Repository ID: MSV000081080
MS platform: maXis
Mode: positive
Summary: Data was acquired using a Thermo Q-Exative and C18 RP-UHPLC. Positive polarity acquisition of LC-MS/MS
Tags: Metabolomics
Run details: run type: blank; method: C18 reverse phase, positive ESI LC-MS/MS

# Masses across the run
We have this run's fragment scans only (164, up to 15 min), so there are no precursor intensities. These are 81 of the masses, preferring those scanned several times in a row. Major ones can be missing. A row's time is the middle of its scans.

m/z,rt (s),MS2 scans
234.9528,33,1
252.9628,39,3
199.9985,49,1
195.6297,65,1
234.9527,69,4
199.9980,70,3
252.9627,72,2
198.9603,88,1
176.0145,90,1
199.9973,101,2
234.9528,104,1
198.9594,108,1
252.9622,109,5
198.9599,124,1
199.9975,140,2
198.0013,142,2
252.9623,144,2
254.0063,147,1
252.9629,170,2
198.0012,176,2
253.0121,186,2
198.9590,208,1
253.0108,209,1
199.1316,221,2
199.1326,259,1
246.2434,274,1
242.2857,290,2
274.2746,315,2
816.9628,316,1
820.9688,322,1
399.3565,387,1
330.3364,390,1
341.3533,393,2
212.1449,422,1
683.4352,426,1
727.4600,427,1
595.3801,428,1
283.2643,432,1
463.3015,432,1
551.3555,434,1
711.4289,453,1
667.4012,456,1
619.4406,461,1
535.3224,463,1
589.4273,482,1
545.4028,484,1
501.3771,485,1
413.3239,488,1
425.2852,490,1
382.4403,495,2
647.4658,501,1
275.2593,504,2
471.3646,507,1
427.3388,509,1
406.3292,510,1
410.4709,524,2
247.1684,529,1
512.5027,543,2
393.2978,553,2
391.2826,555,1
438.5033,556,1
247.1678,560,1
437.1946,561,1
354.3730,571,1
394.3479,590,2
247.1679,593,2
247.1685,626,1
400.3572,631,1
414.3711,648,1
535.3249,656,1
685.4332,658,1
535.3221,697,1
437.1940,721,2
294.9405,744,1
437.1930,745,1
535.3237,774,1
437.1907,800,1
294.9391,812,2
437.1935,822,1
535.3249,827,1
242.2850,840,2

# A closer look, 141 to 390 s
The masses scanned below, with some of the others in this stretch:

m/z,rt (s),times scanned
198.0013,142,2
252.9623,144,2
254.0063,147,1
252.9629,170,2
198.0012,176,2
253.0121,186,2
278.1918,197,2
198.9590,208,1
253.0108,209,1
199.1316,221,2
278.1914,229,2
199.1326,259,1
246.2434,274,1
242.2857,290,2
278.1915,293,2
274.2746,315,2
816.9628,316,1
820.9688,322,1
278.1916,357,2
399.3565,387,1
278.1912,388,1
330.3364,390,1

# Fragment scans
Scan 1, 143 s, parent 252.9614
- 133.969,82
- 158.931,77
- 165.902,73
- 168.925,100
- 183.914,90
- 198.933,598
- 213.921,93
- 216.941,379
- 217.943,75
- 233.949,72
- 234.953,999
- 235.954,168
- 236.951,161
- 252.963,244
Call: Reads as inorganic or metal-containing ion.

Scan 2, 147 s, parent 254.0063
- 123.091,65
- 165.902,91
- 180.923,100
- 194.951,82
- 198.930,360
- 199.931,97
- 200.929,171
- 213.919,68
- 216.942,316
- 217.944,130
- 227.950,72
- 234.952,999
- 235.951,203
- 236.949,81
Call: Reads as inorganic or metal-containing ion.

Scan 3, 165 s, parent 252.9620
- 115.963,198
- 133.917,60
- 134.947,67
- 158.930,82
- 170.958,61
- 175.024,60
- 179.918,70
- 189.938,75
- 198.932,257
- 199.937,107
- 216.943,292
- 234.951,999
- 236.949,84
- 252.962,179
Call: Reads as inorganic or metal-containing ion.

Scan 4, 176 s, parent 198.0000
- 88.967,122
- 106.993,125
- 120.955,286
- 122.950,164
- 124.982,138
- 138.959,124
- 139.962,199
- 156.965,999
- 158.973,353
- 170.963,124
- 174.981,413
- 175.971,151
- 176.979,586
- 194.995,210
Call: Reads as inorganic or metal-containing ion.

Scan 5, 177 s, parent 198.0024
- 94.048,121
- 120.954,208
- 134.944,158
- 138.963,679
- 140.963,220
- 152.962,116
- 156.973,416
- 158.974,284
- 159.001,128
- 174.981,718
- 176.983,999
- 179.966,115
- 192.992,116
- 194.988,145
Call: Reads as inorganic or metal-containing ion.

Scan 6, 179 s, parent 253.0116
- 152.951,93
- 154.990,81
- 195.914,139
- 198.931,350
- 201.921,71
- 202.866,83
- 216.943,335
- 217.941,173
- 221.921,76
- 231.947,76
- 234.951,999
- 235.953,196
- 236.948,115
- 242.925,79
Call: Reads as inorganic or metal-containing ion.

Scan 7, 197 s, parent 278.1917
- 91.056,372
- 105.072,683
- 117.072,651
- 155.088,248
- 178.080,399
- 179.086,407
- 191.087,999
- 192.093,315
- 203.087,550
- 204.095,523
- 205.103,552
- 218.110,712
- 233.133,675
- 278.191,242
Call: The ion is C20H24N+. A better scan would help confirm this.
Peaks: 105.072: C8H9+ | 117.072: C9H9+ | 178.080: C14H10+• | 179.086: C14H11+ | 191.087: C15H11+ | 204.095: C16H12+• | 205.103: C16H13+ | 218.110: C17H14+• | 233.133: C18H17+ | 278.191: C20H24N+ precursor

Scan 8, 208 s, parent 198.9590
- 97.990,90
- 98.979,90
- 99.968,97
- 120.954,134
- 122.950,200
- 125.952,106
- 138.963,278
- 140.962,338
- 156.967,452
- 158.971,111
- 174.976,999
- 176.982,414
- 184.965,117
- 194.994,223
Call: Reads as inorganic or metal-containing ion.

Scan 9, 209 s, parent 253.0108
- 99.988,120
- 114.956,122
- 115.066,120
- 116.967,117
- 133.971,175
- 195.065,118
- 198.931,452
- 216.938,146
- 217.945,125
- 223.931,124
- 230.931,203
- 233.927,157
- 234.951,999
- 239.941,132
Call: Reads as inorganic or metal-containing ion.

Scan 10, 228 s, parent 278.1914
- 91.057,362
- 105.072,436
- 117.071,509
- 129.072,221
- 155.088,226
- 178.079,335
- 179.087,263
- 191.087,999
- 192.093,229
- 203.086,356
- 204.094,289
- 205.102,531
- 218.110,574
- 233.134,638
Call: The ion is C20H24N+. A better scan would help confirm this.
Peaks: 105.072: C8H9+ | 117.071: C9H9+ | 129.072: C10H9+ | 178.079: C14H10+• | 179.087: C14H11+ | 191.087: C15H11+ | 205.102: C16H13+ | 218.110: C17H14+• | 233.134: C18H17+

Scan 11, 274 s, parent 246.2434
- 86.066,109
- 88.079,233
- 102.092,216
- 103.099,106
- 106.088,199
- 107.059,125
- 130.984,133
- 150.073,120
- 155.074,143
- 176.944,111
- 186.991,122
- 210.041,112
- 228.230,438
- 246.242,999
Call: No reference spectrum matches. No confident formula. By mass alone: 102.092 C5H12NO+.

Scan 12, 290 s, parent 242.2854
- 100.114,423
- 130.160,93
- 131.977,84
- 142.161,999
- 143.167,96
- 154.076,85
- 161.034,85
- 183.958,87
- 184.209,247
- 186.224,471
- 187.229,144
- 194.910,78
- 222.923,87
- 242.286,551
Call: [M]+ of C16H36N; best candidate, uncertain: Tetrabutylammonium, CCCC[N+](CCCC)(CCCC)CCCC. Likely class: Organonitrogen compounds.
Candidates for C16H36N [M]+, with the chance of each: Tetrabutylammonium, CCCC[N+](CCCC)(CCCC)CCCC 0.58 | dibutyl-ethyl-hexylazanium, CCCCCC[N+](CC)(CCCC)CCCC 0.09 | tributyl(2-methylpropyl)azanium, CCCC[N+](CCCC)(CCCC)CC(C)C 0.05 | dibutyl-bis(2-methylpropyl)azanium, CCCC[N+](CCCC)(CC(C)C)CC(C)C 0.04 | not listed 0.24
Peaks: 100.114: C6H14N+ | 130.160: C8H20N+ | 142.161: C9H20N+ | 186.224: C12H28N+ | 242.286: C16H36N+ precursor

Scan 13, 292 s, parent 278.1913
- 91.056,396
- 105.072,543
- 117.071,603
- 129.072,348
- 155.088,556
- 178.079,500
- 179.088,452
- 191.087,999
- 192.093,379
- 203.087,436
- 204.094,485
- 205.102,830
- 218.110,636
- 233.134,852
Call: The ion is C20H24N+. A better scan would help confirm this.

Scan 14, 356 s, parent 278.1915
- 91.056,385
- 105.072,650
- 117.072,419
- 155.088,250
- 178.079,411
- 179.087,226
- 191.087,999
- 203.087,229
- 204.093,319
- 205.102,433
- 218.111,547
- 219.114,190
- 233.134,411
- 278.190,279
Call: The ion is C20H24N+. A better scan would help confirm this.
Peaks: 105.072: C8H9+ | 178.079: C14H10+• | 179.087: C14H11+ | 191.087: C15H11+ | 205.102: C16H13+ | 218.111: C17H14+• | 233.134: C18H17+ | 278.190: C20H24N+ precursor

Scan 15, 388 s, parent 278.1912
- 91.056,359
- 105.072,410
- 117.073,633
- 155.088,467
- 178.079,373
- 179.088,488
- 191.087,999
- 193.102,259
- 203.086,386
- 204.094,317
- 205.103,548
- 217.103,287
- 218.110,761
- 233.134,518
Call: The ion is C20H24N+. A better scan would help confirm this.

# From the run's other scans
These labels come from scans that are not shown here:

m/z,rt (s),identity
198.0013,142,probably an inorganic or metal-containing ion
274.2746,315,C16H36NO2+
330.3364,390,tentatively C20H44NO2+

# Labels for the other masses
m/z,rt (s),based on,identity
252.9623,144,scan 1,probably an inorganic or metal-containing ion
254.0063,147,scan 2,probably an inorganic or metal-containing ion
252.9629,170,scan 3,probably an inorganic or metal-containing ion
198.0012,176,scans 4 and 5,probably an inorganic or metal-containing ion
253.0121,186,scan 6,probably an inorganic or metal-containing ion
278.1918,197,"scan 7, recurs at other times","probably C20H24N+ (perhaps background, or a peak's tail)"
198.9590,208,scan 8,probably an inorganic or metal-containing ion
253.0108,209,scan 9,probably an inorganic or metal-containing ion
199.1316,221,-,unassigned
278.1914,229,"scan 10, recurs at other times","probably C20H24N+ (perhaps background, or a peak's tail)"
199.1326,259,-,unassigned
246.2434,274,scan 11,unassigned
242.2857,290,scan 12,"tentatively Tetrabutylammonium, C16H36N [M]+, usually a lab contaminant"
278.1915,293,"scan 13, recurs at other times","probably C20H24N+ (perhaps background, or a peak's tail)"
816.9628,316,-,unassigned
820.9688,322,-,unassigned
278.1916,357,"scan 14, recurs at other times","probably C20H24N+ (perhaps background, or a peak's tail)"
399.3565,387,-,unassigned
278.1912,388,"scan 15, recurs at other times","probably C20H24N+ (perhaps background, or a peak's tail)"